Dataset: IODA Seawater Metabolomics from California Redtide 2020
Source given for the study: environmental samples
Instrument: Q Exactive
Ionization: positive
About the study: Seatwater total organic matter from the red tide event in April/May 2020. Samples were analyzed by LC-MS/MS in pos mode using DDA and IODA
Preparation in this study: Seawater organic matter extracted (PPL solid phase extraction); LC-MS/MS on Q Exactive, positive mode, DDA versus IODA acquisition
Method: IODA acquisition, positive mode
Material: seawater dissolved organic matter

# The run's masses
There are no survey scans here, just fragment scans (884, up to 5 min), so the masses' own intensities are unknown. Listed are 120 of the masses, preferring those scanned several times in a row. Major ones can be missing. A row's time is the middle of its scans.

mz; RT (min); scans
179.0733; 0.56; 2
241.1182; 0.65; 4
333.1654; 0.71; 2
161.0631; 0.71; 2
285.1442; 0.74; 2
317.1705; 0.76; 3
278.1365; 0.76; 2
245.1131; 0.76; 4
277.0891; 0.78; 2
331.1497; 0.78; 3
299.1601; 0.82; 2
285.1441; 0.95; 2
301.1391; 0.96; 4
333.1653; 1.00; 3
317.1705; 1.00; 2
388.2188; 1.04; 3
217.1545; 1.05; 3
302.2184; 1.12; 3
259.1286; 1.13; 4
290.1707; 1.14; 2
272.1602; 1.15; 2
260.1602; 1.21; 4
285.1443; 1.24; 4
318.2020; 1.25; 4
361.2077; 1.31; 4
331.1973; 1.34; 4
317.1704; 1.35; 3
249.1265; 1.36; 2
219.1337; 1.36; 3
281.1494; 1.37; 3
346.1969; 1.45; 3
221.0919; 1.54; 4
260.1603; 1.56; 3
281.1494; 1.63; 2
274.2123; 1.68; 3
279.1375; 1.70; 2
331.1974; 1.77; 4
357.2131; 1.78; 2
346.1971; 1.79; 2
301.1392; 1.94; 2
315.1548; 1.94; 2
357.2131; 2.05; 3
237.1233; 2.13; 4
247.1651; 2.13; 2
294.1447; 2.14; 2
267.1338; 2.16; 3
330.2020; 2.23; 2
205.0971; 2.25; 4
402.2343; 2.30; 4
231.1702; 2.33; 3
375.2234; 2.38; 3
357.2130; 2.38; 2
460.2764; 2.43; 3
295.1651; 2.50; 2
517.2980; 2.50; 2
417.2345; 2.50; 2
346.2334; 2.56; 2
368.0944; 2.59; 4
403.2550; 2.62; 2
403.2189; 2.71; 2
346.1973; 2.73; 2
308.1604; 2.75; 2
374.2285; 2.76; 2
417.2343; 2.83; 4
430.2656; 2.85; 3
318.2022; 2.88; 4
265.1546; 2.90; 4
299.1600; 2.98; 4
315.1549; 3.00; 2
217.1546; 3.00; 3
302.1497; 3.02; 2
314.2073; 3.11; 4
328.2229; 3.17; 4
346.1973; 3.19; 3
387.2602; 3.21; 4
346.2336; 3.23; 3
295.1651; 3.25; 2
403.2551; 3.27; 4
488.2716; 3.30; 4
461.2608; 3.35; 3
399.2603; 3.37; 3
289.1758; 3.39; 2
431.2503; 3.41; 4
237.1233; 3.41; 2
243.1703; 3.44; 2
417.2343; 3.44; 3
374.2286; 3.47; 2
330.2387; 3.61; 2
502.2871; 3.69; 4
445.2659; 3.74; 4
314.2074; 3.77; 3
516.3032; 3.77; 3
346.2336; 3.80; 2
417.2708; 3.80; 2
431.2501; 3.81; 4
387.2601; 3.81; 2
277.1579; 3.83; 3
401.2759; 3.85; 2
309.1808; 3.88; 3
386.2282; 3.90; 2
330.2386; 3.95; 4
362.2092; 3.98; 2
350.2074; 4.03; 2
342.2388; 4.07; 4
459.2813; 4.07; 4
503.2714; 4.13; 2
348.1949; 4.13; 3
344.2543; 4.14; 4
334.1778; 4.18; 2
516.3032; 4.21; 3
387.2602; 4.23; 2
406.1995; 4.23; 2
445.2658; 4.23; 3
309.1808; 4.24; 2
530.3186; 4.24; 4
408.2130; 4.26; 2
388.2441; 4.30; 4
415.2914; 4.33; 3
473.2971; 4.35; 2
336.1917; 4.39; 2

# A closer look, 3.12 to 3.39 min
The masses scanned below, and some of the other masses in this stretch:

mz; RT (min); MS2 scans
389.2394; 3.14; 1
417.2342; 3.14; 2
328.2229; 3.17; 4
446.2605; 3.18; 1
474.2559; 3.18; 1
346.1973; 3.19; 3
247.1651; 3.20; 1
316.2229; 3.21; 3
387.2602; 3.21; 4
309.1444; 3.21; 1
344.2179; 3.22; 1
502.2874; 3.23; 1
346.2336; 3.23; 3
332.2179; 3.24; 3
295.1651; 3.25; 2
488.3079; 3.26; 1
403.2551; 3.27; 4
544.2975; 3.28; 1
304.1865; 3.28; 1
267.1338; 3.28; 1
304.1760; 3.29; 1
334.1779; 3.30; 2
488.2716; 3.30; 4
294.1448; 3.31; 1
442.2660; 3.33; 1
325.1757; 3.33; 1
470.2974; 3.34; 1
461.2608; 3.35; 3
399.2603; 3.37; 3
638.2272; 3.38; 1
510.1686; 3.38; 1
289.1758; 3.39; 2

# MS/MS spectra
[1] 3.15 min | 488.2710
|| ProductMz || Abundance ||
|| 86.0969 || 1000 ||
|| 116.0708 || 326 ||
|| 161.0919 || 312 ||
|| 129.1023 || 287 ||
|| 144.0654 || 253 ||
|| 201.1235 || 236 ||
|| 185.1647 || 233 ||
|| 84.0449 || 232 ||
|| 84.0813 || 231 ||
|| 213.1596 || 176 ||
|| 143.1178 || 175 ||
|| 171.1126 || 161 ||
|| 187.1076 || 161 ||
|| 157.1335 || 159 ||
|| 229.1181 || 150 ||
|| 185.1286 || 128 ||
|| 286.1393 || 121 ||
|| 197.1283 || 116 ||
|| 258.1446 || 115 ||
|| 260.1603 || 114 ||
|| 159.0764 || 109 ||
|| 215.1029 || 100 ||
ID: Tentative composition C21H38N5O8+. This spectrum alone may not be enough to confirm it.
Peaks:
84.0449 C4H6NO+
84.0813 C5H10N+
86.0969 C5H12N+
116.0708 C5H10NO2+
144.0654 C6H10NO3+
157.1335 C8H17N2O+
159.0764 C6H11N2O3+
161.0919 C6H13N2O3+
171.1126 C8H15N2O2+
185.1286 C9H17N2O2+
185.1647 C10H21N2O+
187.1076 C8H15N2O3+
197.1283 C10H17N2O2+
201.1235 C9H17N2O3+
213.1596 C11H21N2O2+
215.1029 C9H15N2O4+
229.1181 C10H17N2O4+
258.1446 C11H20N3O4+
260.1603 C11H22N3O4+
286.1393 C12H20N3O5+

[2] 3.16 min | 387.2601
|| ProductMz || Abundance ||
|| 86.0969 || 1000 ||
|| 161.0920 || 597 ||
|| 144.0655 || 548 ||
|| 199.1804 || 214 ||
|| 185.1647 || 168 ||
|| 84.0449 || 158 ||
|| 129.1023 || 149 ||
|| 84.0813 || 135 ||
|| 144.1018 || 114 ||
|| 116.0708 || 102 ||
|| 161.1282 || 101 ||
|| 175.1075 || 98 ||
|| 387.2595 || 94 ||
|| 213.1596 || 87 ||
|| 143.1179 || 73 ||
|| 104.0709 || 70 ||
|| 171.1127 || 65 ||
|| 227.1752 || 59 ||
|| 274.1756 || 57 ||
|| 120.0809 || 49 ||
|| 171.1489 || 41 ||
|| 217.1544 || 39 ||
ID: Ion C18H35N4O5+, likely [M+H]+ of C18H34N4O5; structure open.
Peaks:
84.0449 C4H6NO+
84.0813 C5H10N+
86.0969 C5H12N+
104.0709 C4H10NO2+
116.0708 C5H10NO2+
144.0655 C6H10NO3+
144.1018 C7H14NO2+
161.0920 C6H13N2O3+
161.1282 C7H17N2O2+
171.1127 C8H15N2O2+
171.1489 C9H19N2O+
175.1075 C7H15N2O3+
185.1647 C10H21N2O+
199.1804 C11H23N2O+
213.1596 C11H21N2O2+
227.1752 C12H23N2O2+
274.1756 C12H24N3O4+
387.2595 precursor

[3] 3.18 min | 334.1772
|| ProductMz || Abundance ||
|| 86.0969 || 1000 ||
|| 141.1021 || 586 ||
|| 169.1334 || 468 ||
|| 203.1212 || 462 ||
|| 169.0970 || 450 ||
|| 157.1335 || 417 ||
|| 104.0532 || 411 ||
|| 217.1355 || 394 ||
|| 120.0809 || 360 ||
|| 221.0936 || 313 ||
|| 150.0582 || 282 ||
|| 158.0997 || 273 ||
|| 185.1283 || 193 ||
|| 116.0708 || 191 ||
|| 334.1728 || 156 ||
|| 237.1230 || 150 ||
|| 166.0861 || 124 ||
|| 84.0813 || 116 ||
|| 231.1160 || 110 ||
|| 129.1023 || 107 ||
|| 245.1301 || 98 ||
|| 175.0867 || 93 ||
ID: Low-mass fragments fit 169.1334 C9H17N2O+, 169.0970 C8H13N2O2+, 166.0861 C9H12NO2+, 157.1335 C8H17N2O+, 141.1021 C7H13N2O+, 116.0708 C5H10NO2+.

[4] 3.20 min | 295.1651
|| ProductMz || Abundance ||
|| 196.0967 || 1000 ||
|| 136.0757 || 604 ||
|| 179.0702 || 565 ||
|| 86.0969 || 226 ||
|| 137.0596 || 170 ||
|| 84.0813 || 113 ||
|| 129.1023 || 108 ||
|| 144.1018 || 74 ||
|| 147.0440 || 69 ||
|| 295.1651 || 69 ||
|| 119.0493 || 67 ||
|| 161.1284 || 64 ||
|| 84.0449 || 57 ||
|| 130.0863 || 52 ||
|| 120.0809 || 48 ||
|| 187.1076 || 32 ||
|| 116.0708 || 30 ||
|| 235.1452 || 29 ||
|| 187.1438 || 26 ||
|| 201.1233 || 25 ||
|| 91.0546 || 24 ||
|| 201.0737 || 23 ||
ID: Ion C15H23N2O4+, likely [M+H]+ of C15H22N2O4; structure open. Likely class: Carboxylic acids and derivatives.
Possible structures for C15H22N2O4 [M+H]+ (probability):
COC(=O)C(Cc1ccc(O)cc1)NC(=O)C(N)C(C)C: 18%
none of these: 82%
Peaks:
84.0449 C4H6NO+
84.0813 C5H10N+
86.0969 C5H12N+
119.0493 C8H7O+
130.0863 C6H12NO2+
136.0757 C8H10NO+
137.0596 C8H9O2+
144.1018 C7H14NO2+
147.0440 C9H7O2+
161.1284 C7H17N2O2+
179.0702 C10H11O3+
196.0967 C10H14NO3+ (C5H9NO lost)
295.1651 precursor

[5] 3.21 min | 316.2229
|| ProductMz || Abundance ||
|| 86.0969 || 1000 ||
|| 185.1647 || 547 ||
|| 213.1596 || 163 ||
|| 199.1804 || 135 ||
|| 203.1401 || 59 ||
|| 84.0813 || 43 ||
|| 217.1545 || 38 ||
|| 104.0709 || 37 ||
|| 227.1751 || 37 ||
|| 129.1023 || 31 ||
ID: Ion C15H30N3O4+, likely [M+H]+ of C15H29N3O4; structure open. Likely class: Polypeptides.
Peaks:
84.0813 C5H10N+
86.0969 C5H12N+
185.1647 C10H21N2O+
199.1804 C11H23N2O+
213.1596 C11H21N2O2+

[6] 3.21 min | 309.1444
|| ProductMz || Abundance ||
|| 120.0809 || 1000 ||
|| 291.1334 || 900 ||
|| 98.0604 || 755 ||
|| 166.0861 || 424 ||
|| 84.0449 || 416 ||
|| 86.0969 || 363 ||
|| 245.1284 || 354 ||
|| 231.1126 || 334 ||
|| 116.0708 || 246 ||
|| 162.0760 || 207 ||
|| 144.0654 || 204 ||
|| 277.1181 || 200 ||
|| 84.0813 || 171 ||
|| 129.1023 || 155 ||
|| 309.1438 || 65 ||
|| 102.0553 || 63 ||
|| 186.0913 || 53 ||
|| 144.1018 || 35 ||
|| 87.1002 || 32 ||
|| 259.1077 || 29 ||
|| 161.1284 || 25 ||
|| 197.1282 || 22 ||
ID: Ion C15H21N2O5+, likely [M+H]+ of C15H20N2O5; structure open. Likely class: Carboxylic acids and derivatives.
Peaks:
84.0449 C4H6NO+
84.0813 C5H10N+
86.0969 C5H12N+
98.0604 C5H8NO+
102.0553 C4H8NO2+
116.0708 C5H10NO2+
144.0654 C6H10NO3+
162.0760 C6H12NO4+
166.0861 C9H12NO2+
186.0913 C12H12NO+
231.1126 C13H15N2O2+ (C2H6O3 lost)
245.1284 C14H17N2O2+ (CH2O2 + H2O lost)
277.1181 C14H17N2O4+ (CH4O lost)
291.1334 C15H19N2O4+ (H2O lost)
309.1438 precursor

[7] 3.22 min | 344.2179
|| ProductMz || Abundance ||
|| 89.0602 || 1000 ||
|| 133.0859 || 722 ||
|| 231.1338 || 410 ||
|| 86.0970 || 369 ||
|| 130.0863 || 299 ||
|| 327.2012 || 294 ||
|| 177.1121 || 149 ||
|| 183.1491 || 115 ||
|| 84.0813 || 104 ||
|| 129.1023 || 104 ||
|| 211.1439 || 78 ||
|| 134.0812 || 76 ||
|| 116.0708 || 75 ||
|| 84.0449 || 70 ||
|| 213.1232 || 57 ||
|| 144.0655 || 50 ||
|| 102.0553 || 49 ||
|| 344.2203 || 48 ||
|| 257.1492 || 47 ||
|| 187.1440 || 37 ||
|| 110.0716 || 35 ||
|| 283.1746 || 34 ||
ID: Ion C16H30N3O5+, likely [M+H]+ of C16H29N3O5; structure open.
Peaks:
84.0449 C4H6NO+
84.0813 C5H10N+
86.0970 C5H12N+
89.0602 C4H9O2+
102.0553 C4H8NO2+
116.0708 C5H10NO2+
130.0863 C6H12NO2+
133.0859 C6H13O3+
134.0812 C5H12NO3+
144.0655 C6H10NO3+
177.1121 C8H17O4+
183.1491 C10H19N2O+
211.1439 C11H19N2O2+
213.1232 C10H17N2O3+
231.1338 C10H19N2O4+
257.1492 C12H21N2O4+ (C4H9NO lost)
344.2203 precursor

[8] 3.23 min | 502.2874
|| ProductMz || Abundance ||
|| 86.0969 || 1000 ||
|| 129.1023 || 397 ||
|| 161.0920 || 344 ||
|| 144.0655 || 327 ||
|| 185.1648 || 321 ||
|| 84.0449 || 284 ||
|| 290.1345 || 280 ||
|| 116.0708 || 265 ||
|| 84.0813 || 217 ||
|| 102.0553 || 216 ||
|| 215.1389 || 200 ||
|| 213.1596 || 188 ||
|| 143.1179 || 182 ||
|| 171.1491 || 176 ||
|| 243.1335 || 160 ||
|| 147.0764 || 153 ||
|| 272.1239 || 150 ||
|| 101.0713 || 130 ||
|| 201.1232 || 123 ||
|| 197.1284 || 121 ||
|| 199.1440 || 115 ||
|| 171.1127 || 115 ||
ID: Ion formula C22H40N5O8+; adduct and structure open. This ion alone may not settle the call.
Peaks:
84.0449 C4H6NO+
84.0813 C5H10N+
86.0969 C5H12N+
101.0713 C4H9N2O+
102.0553 C4H8NO2+
116.0708 C5H10NO2+
144.0655 C6H10NO3+
147.0764 C5H11N2O3+
161.0920 C6H13N2O3+
171.1127 C8H15N2O2+
171.1491 C9H19N2O+
185.1648 C10H21N2O+
197.1284 C10H17N2O2+
199.1440 C10H19N2O2+
201.1232 C9H17N2O3+
213.1596 C11H21N2O2+
215.1389 C10H19N2O3+
243.1335 C11H19N2O4+
272.1239 C11H18N3O5+
290.1345 C11H20N3O6+

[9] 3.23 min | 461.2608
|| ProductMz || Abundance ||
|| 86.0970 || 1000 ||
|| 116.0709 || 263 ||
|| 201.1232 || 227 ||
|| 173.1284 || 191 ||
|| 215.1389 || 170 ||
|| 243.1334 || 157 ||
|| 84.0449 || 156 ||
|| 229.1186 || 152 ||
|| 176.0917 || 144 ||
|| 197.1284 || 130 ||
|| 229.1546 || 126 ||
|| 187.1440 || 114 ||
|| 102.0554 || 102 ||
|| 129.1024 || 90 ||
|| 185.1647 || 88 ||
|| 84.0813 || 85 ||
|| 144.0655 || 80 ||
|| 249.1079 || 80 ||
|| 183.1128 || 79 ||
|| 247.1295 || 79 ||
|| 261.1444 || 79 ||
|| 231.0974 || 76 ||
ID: Ion C20H37N4O8+, likely [M+H]+ of C20H36N4O8; structure open.
Peaks:
84.0449 C4H6NO+
84.0813 C5H10N+
86.0970 C5H12N+
102.0554 C4H8NO2+
116.0709 C5H10NO2+
144.0655 C6H10NO3+
173.1284 C8H17N2O2+
176.0917 C7H14NO4+
183.1128 C9H15N2O2+
185.1647 C10H21N2O+
187.1440 C9H19N2O2+
197.1284 C10H17N2O2+
201.1232 C9H17N2O3+
215.1389 C10H19N2O3+
229.1186 C10H17N2O4+
229.1546 C11H21N2O3+
231.0974 C9H15N2O5+
243.1334 C11H19N2O4+
247.1295 C10H19N2O5+
249.1079 C9H17N2O6+
261.1444 C11H21N2O5+

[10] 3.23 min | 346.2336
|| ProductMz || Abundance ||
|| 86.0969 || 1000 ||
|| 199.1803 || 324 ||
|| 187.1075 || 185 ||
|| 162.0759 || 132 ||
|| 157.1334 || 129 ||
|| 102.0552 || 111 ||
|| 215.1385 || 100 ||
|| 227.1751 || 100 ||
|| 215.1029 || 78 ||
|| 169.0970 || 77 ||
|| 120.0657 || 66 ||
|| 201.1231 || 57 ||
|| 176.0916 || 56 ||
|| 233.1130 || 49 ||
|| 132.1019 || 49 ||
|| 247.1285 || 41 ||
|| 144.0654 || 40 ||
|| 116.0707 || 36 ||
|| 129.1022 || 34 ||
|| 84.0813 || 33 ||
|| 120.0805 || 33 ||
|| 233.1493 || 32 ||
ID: Ion C16H32N3O5+, likely [M+H]+ of C16H31N3O5; structure open.
Peaks:
86.0969 C5H12N+
102.0552 C4H8NO2+
132.1019 C6H14NO2+
157.1334 C8H17N2O+
162.0759 C6H12NO4+
169.0970 C8H13N2O2+
176.0916 C7H14NO4+
187.1075 C8H15N2O3+
199.1803 C11H23N2O+
201.1231 C9H17N2O3+
215.1029 C9H15N2O4+
215.1385 C10H19N2O3+
227.1751 C12H23N2O2+
233.1130 C9H17N2O5+
247.1285 C10H19N2O5+ (C6H13N lost)

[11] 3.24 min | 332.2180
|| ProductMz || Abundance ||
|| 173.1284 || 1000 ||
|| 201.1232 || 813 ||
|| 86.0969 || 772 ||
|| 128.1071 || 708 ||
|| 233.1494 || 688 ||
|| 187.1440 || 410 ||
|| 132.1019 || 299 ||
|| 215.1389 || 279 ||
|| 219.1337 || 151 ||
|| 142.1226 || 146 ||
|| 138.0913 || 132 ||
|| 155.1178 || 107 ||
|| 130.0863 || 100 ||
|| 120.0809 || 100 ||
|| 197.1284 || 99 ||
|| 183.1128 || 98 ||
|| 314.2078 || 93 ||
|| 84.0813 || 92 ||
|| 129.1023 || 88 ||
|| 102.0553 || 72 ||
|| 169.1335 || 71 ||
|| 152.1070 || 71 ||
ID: Ion C15H30N3O5+, likely [M+H]+ of C15H29N3O5; structure open. Likely class: Polypeptides.
Possible structures for C15H29N3O5 [M+H]+ (probability):
Val-Thr-Ile, CCC(C)C(NC(=O)C(NC(=O)C(N)C(C)C)C(C)O)C(=O)O: 8%
Val-Thr-Leu, CC(C)CC(NC(=O)C(NC(=O)C(N)C(C)C)C(C)O)C(=O)O: 6%
none of these: 86%
Peaks:
84.0813 C5H10N+
86.0969 C5H12N+
102.0553 C4H8NO2+
128.1071 C7H14NO+
130.0863 C6H12NO2+
132.1019 C6H14NO2+
138.0913 C8H12NO+
142.1226 C8H16NO+
152.1070 C9H14NO+
155.1178 C8H15N2O+
169.1335 C9H17N2O+
173.1284 C8H17N2O2+
183.1128 C9H15N2O2+
187.1440 C9H19N2O2+
197.1284 C10H17N2O2+
201.1232 C9H17N2O3+
215.1389 C10H19N2O3+
219.1337 C9H19N2O4+
233.1494 C10H21N2O4+ (C5H9NO lost)
314.2078 C15H28N3O4+ (H2O lost)

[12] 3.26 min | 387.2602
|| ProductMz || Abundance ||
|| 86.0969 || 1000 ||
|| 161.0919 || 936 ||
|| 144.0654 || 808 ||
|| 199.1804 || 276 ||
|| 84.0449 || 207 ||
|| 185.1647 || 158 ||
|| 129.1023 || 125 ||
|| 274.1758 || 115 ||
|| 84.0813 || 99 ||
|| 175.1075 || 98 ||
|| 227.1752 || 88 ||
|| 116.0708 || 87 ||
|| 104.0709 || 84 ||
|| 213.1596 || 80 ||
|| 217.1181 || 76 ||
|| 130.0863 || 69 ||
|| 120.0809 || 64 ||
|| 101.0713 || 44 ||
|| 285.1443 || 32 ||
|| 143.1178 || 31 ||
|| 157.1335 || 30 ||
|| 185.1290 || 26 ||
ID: Ion C18H35N4O5+, likely [M+H]+ of C18H34N4O5; structure open.
Peaks:
84.0449 C4H6NO+
84.0813 C5H10N+
86.0969 C5H12N+
101.0713 C4H9N2O+
104.0709 C4H10NO2+
116.0708 C5H10NO2+
130.0863 C6H12NO2+
144.0654 C6H10NO3+
161.0919 C6H13N2O3+
175.1075 C7H15N2O3+
185.1647 C10H21N2O+
199.1804 C11H23N2O+
213.1596 C11H21N2O2+
217.1181 C9H17N2O4+
227.1752 C12H23N2O2+
274.1758 C12H24N3O4+

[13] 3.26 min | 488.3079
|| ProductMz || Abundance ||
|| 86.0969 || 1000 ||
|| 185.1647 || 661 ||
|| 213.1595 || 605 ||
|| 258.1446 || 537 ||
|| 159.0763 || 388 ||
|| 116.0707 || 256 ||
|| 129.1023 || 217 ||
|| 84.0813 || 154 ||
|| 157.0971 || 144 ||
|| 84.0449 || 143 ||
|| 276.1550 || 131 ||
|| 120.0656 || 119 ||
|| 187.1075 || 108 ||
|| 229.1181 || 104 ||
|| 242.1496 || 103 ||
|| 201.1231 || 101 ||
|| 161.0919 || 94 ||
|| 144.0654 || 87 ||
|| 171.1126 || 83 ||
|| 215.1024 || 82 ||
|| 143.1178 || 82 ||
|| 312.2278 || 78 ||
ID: Ion C22H42N5O7+, likely [M+H]+ of C22H41N5O7; structure open.
Peaks:
84.0449 C4H6NO+
84.0813 C5H10N+
86.0969 C5H12N+
116.0707 C5H10NO2+
144.0654 C6H10NO3+
157.0971 C7H13N2O2+
159.0763 C6H11N2O3+
161.0919 C6H13N2O3+
171.1126 C8H15N2O2+
185.1647 C10H21N2O+
187.1075 C8H15N2O3+
201.1231 C9H17N2O3+
213.1595 C11H21N2O2+
215.1024 C9H15N2O4+
229.1181 C10H17N2O4+
242.1496 C11H20N3O3+
258.1446 C11H20N3O4+
276.1550 C11H22N3O5+
312.2278 C16H30N3O3+

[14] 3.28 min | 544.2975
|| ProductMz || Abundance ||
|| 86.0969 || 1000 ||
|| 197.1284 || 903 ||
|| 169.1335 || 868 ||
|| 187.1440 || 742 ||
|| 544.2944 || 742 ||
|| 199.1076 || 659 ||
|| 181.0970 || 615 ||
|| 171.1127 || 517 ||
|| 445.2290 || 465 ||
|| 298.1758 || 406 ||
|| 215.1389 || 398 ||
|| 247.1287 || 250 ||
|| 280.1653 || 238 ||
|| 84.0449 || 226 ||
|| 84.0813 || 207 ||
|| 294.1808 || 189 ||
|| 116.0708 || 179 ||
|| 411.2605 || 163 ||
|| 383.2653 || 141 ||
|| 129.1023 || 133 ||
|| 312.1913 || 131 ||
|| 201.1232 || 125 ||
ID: Tentatively CC(C)CC(NC(=O)C(NC(=O)C1CCCN1C(=O)C(N)C(C)C)C(C)O)C(=O)NC(CC(=O)O)C(=O)O or a related isomer (C24H41N5O9, [M+H]+). Likely class: Polypeptides.
Possible structures for C24H41N5O9 [M+H]+ (probability):
CC(C)CC(NC(=O)C(NC(=O)C1CCCN1C(=O)C(N)C(C)C)C(C)O)C(=O)NC(CC(=O)O)C(=O)O: 41%
none of these: 59%
Peaks:
84.0449 C4H6NO+
84.0813 C5H10N+
86.0969 C5H12N+
116.0708 C5H10NO2+
169.1335 C9H17N2O+
171.1127 C8H15N2O2+
181.0970 C9H13N2O2+
187.1440 C9H19N2O2+
197.1284 C10H17N2O2+
199.1076 C9H15N2O3+
201.1232 C9H17N2O3+
215.1389 C10H19N2O3+
247.1287 C10H19N2O5+
280.1653 C14H22N3O3+
294.1808 C15H24N3O3+
298.1758 C14H24N3O4+
312.1913 C15H26N3O4+
383.2653 C19H35N4O4+
411.2605 C20H35N4O5+
445.2290 C19H33N4O8+ (C5H9NO lost)
544.2944 precursor

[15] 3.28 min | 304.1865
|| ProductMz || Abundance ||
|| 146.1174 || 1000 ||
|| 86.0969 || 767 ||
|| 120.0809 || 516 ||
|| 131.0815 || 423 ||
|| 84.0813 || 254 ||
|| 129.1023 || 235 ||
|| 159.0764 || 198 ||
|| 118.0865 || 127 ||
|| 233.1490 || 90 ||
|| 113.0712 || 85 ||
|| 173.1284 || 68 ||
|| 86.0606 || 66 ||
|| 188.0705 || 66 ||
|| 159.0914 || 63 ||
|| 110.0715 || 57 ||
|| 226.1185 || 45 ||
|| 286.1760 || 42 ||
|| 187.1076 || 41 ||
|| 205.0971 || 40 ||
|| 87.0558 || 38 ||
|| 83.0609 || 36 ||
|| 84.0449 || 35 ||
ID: Ion C13H26N3O5+, likely [M+H]+ of C13H25N3O5; structure open. Likely class: Polypeptides.
Peaks:
84.0813 C5H10N+
86.0606 C4H8NO+
86.0969 C5H12N+
110.0715 C5H8N3+
113.0712 C5H9N2O+
118.0865 C5H12NO2+
131.0815 C5H11N2O2+
146.1174 C7H16NO2+
159.0764 C6H11N2O3+
159.0914 C10H11N2+
173.1284 C8H17N2O2+
187.1076 C8H15N2O3+
226.1185 C10H16N3O3+
233.1490 C10H21N2O4+ (C3H5NO lost)
286.1760 C13H24N3O4+ (H2O lost)

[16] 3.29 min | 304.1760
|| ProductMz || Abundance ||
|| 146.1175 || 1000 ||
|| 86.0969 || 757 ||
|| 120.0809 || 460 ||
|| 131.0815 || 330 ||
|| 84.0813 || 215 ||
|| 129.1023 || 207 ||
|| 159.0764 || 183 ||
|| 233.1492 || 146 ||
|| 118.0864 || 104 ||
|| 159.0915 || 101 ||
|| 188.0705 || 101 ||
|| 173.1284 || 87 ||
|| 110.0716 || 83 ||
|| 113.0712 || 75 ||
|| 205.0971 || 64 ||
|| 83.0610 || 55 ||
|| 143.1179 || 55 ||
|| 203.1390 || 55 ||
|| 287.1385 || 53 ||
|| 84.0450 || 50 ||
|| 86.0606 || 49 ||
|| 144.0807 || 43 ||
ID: Low-mass fragments fit 173.1284 C8H17N2O2+, 159.0915 C10H11N2+, 146.1175 C7H16NO2+, 131.0815 C5H11N2O2+, 118.0864 C5H12NO2+, 113.0712 C5H9N2O+, 110.0716 C5H8N3+.

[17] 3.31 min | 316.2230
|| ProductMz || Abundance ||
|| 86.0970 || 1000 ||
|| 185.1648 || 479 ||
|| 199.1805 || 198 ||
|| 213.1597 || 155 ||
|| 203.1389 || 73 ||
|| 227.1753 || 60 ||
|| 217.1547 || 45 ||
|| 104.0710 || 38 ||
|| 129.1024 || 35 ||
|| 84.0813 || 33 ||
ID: Ion C15H30N3O4+, likely [M+H]+ of C15H29N3O4; structure open.
Peaks:
86.0970 C5H12N+
185.1648 C10H21N2O+
199.1805 C11H23N2O+
203.1389 C9H19N2O3+
213.1597 C11H21N2O2+
217.1547 C10H21N2O3+ (C5H9NO lost)
227.1753 C12H23N2O2+ (C3H7NO2 lost)

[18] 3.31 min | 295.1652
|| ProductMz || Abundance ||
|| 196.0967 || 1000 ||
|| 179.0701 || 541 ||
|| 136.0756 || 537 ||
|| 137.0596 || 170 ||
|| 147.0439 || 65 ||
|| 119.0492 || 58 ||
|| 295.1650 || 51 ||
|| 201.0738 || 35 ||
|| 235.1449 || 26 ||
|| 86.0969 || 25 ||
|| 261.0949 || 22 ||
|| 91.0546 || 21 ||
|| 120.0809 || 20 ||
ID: Ion C15H23N2O4+, likely [M+H]+ of C15H22N2O4; structure open. Likely class: Carboxylic acids and derivatives.
Possible structures for C15H22N2O4 [M+H]+ (probability):
COC(=O)C(Cc1ccc(O)cc1)NC(=O)C(N)C(C)C: 18%
none of these: 82%
Peaks:
119.0492 C8H7O+
136.0756 C8H10NO+
137.0596 C8H9O2+
147.0439 C9H7O2+
179.0701 C10H11O3+
196.0967 C10H14NO3+ (C5H9NO lost)
295.1650 precursor

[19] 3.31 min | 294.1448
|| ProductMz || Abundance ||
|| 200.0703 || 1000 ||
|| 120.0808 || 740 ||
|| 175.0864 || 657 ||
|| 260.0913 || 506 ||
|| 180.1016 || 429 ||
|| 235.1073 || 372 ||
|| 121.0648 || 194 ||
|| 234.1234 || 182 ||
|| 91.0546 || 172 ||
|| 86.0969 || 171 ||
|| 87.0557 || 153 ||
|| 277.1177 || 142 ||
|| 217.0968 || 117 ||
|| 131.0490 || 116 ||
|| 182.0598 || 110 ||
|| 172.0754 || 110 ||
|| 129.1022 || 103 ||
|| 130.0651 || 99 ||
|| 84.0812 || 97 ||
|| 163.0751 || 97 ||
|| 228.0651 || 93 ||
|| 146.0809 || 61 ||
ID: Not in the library, but it fragments like asparaginyl-phenylalanine (NC(=O)CC(N)C(=O)NC(Cc1ccccc1)C(=O)O) offset by +14.0157 = +CH2. That gives C14H19N3O4 ([M+H]+). Reads as one more CH2 (methylated form or homolog). The scaffold is a hypothesis.
Peaks:
84.0812 C5H10N+
86.0969 C5H12N+
87.0557 C3H7N2O+
91.0546 C7H7+
121.0648 C8H9O+
130.0651 C9H8N+
131.0490 C9H7O+
163.0751 C10H11O2+
172.0754 C11H10NO+
175.0864 C10H11N2O+
180.1016 C10H14NO2+
182.0598 C12H8NO+
200.0703 C12H10NO2+
217.0968 C12H13N2O2+ (C2H7NO2 lost)
234.1234 C12H16N3O2+ (C2H4O2 lost)
235.1073 C12H15N2O3+ (C2H5NO lost)
277.1177 C14H17N2O4+ (NH3 lost)

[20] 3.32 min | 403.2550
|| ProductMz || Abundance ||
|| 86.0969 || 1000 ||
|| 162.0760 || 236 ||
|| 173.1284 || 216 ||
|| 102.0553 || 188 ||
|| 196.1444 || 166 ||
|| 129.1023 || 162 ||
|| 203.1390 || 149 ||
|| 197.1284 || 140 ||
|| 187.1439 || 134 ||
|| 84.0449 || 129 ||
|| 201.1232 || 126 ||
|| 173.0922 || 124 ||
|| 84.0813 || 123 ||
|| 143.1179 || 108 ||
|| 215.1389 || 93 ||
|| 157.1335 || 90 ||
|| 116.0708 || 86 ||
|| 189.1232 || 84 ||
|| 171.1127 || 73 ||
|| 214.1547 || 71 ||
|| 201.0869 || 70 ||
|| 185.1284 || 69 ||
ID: Tentative composition C18H35N4O6+.
Peaks:
84.0449 C4H6NO+
84.0813 C5H10N+
86.0969 C5H12N+
102.0553 C4H8NO2+
116.0708 C5H10NO2+
157.1335 C8H17N2O+
162.0760 C6H12NO4+
171.1127 C8H15N2O2+
173.0922 C7H13N2O3+
173.1284 C8H17N2O2+
185.1284 C9H17N2O2+
187.1439 C9H19N2O2+
189.1232 C8H17N2O3+
196.1444 C10H18N3O+
197.1284 C10H17N2O2+
201.0869 C8H13N2O4+
201.1232 C9H17N2O3+
203.1390 C9H19N2O3+
214.1547 C10H20N3O2+
215.1389 C10H19N2O3+

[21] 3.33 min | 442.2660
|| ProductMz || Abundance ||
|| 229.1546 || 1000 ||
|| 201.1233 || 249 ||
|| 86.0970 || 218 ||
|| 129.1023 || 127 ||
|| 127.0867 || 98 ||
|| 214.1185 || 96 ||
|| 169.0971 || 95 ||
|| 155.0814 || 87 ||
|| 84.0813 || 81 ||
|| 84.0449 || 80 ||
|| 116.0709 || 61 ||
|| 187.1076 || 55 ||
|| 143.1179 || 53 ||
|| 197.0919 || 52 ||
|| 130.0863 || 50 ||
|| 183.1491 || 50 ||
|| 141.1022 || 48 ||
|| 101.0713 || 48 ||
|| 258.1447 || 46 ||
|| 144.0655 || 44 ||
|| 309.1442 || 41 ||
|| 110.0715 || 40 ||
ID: Low-mass fragments fit 169.0971 C8H13N2O2+, 155.0814 C7H11N2O2+, 127.0867 C6H11N2O+, 116.0709 C5H10NO2+. Candidate ion formulas, none certain: C20H36N5O6+ 0.24.

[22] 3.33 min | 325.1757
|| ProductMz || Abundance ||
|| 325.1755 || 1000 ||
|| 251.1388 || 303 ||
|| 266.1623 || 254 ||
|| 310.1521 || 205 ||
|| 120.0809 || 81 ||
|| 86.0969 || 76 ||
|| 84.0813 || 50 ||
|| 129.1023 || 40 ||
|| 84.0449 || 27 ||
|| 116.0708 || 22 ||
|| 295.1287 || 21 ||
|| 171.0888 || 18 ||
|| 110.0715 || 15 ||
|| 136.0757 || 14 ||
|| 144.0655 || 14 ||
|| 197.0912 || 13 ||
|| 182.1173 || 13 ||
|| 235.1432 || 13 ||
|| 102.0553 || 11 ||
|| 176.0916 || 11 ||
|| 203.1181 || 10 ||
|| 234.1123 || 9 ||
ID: Low-mass fragments fit 116.0708 C5H10NO2+, 110.0715 C5H8N3+. Candidate ion formulas, none certain: C16H25N2O5+ 0.35.

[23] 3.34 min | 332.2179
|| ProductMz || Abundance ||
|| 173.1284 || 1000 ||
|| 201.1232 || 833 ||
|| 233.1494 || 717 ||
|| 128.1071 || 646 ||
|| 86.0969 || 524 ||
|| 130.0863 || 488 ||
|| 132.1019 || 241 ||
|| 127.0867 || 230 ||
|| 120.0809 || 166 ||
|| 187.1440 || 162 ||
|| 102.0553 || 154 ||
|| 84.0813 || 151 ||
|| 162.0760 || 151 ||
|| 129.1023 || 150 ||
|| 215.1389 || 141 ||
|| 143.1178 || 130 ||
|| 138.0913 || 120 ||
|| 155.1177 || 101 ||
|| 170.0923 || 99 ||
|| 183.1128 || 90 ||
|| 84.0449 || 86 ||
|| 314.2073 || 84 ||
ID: Ion C15H30N3O5+, likely [M+H]+ of C15H29N3O5; structure open. Likely class: Polypeptides.
Possible structures for C15H29N3O5 [M+H]+ (probability):
Val-Thr-Ile, CCC(C)C(NC(=O)C(NC(=O)C(N)C(C)C)C(C)O)C(=O)O: 8%
Val-Thr-Leu, CC(C)CC(NC(=O)C(NC(=O)C(N)C(C)C)C(C)O)C(=O)O: 6%
none of these: 86%
Peaks:
84.0449 C4H6NO+
84.0813 C5H10N+
86.0969 C5H12N+
102.0553 C4H8NO2+
127.0867 C6H11N2O+
128.1071 C7H14NO+
130.0863 C6H12NO2+
132.1019 C6H14NO2+
138.0913 C8H12NO+
155.1177 C8H15N2O+
162.0760 C6H12NO4+
170.0923 C7H12N3O2+
173.1284 C8H17N2O2+
183.1128 C9H15N2O2+
187.1440 C9H19N2O2+
201.1232 C9H17N2O3+
215.1389 C10H19N2O3+
233.1494 C10H21N2O4+ (C5H9NO lost)
314.2073 C15H28N3O4+ (H2O lost)

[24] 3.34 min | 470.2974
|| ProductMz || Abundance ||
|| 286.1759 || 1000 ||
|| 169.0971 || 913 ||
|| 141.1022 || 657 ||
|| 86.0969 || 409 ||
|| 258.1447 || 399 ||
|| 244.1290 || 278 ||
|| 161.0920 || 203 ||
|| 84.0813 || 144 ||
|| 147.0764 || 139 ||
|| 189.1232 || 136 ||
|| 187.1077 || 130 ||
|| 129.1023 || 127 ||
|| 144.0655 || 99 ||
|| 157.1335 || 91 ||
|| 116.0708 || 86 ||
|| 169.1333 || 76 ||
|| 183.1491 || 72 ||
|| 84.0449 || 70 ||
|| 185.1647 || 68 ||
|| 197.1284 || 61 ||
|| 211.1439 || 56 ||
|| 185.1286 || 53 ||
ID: Ion C22H40N5O6+, likely [M+H]+ of C22H39N5O6; structure open.
Peaks:
84.0449 C4H6NO+
84.0813 C5H10N+
86.0969 C5H12N+
116.0708 C5H10NO2+
141.1022 C7H13N2O+
144.0655 C6H10NO3+
147.0764 C5H11N2O3+
157.1335 C8H17N2O+
161.0920 C6H13N2O3+
169.0971 C8H13N2O2+
169.1333 C9H17N2O+
183.1491 C10H19N2O+
185.1286 C9H17N2O2+
185.1647 C10H21N2O+
187.1077 C8H15N2O3+
189.1232 C8H17N2O3+
197.1284 C10H17N2O2+
211.1439 C11H19N2O2+
244.1290 C10H18N3O4+
258.1447 C11H20N3O4+
286.1759 C13H24N3O4+

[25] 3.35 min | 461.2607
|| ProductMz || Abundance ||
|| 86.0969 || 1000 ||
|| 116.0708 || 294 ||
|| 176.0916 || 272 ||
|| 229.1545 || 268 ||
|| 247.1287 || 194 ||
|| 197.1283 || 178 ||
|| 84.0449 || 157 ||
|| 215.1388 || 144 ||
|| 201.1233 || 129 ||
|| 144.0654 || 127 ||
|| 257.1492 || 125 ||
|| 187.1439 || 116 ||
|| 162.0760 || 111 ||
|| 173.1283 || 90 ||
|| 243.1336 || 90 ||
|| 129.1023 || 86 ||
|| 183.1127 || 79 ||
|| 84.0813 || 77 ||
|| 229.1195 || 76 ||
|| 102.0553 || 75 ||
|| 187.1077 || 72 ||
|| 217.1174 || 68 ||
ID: Tentative composition C20H37N4O8+.
Peaks:
84.0449 C4H6NO+
84.0813 C5H10N+
86.0969 C5H12N+
102.0553 C4H8NO2+
116.0708 C5H10NO2+
144.0654 C6H10NO3+
162.0760 C6H12NO4+
173.1283 C8H17N2O2+
176.0916 C7H14NO4+
183.1127 C9H15N2O2+
187.1077 C8H15N2O3+
187.1439 C9H19N2O2+
197.1283 C10H17N2O2+
201.1233 C9H17N2O3+
215.1388 C10H19N2O3+
217.1174 C9H17N2O4+
229.1545 C11H21N2O3+
243.1336 C11H19N2O4+
247.1287 C10H19N2O5+
257.1492 C12H21N2O4+

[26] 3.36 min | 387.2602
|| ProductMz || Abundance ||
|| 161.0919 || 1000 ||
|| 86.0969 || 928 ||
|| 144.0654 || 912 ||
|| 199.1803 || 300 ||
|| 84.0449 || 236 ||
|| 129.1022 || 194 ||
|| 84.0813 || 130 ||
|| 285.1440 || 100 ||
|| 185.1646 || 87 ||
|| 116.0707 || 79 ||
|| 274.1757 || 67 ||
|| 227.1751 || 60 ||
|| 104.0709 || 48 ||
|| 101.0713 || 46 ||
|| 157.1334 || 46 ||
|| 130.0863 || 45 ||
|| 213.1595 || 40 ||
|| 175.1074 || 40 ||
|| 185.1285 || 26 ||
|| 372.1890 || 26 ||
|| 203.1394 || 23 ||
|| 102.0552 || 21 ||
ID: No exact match. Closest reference: isoleucylisoleucyllysine, CCC(C)C(N)C(=O)NC(C(=O)NC(CCCCN)C(=O)O)C(C)CC ([M+H]+ 373.2809), shifted by +13.9793 (+O -H2). Ion C18H35N4O5+, neutral C18H34N4O5. Reads as CH2 oxidized to a carbonyl. The link is tentative.
Peaks:
84.0449 C4H6NO+
84.0813 C5H10N+
86.0969 C5H12N+
102.0552 C4H8NO2+
116.0707 C5H10NO2+
130.0863 C6H12NO2+
144.0654 C6H10NO3+
161.0919 C6H13N2O3+
199.1803 C11H23N2O+
213.1595 C11H21N2O2+
227.1751 C12H23N2O2+
274.1757 C12H24N3O4+

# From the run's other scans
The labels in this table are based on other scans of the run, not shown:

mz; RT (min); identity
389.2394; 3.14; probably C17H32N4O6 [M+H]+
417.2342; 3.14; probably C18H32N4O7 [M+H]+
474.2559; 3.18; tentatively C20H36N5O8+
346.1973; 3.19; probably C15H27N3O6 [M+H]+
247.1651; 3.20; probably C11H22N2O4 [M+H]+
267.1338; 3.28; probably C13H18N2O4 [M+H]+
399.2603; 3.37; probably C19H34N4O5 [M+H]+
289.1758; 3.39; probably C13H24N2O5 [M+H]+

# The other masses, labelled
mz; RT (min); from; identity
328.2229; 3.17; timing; probably [M+H-H2O]+ of the molecule that gives 346.2336 (C16H31N3O5)
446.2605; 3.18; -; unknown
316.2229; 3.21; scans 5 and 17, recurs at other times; probably C15H29N3O4 [M+H]+ (perhaps background, or a peak's tail)
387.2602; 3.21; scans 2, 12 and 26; probably C18H34N4O5 [M+H]+
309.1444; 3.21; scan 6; probably C15H20N2O5 [M+H]+
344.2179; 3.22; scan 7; probably C16H29N3O5 [M+H]+
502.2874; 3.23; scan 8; probably C22H40N5O8+
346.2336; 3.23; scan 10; probably C16H31N3O5 [M+H]+
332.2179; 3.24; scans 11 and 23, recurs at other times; probably C15H29N3O5 [M+H]+ (perhaps background, or a peak's tail)
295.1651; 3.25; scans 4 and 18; probably C15H22N2O4 [M+H]+
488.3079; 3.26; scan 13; probably C22H41N5O7 [M+H]+
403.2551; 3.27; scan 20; tentatively C18H35N4O6+
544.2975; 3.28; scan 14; tentatively CC(C)CC(NC(=O)C(NC(=O)C1CCCN1C(=O)C(N)C(C)C)C(C)O)C(=O)NC(CC(=O)O)C(=O)O or an isomer, C24H41N5O9 [M+H]+
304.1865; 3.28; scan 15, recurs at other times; probably C13H25N3O5 [M+H]+ (perhaps background, or a peak's tail)
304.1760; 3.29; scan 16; unknown
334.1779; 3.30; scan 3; unknown
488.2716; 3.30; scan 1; tentatively C21H38N5O8+
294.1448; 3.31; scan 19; probably C14H19N3O4 [M+H]+
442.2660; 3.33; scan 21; unknown
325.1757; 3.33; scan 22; unknown
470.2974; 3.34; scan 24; probably C22H39N5O6 [M+H]+
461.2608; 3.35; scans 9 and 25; probably C20H36N4O8 [M+H]+
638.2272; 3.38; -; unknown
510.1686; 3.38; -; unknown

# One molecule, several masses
- At 3.23 min, 2 masses probably come from one molecule, C16H31N3O5: 346.2336 [M+H]+ and 328.2229 [M+H-H2O]+.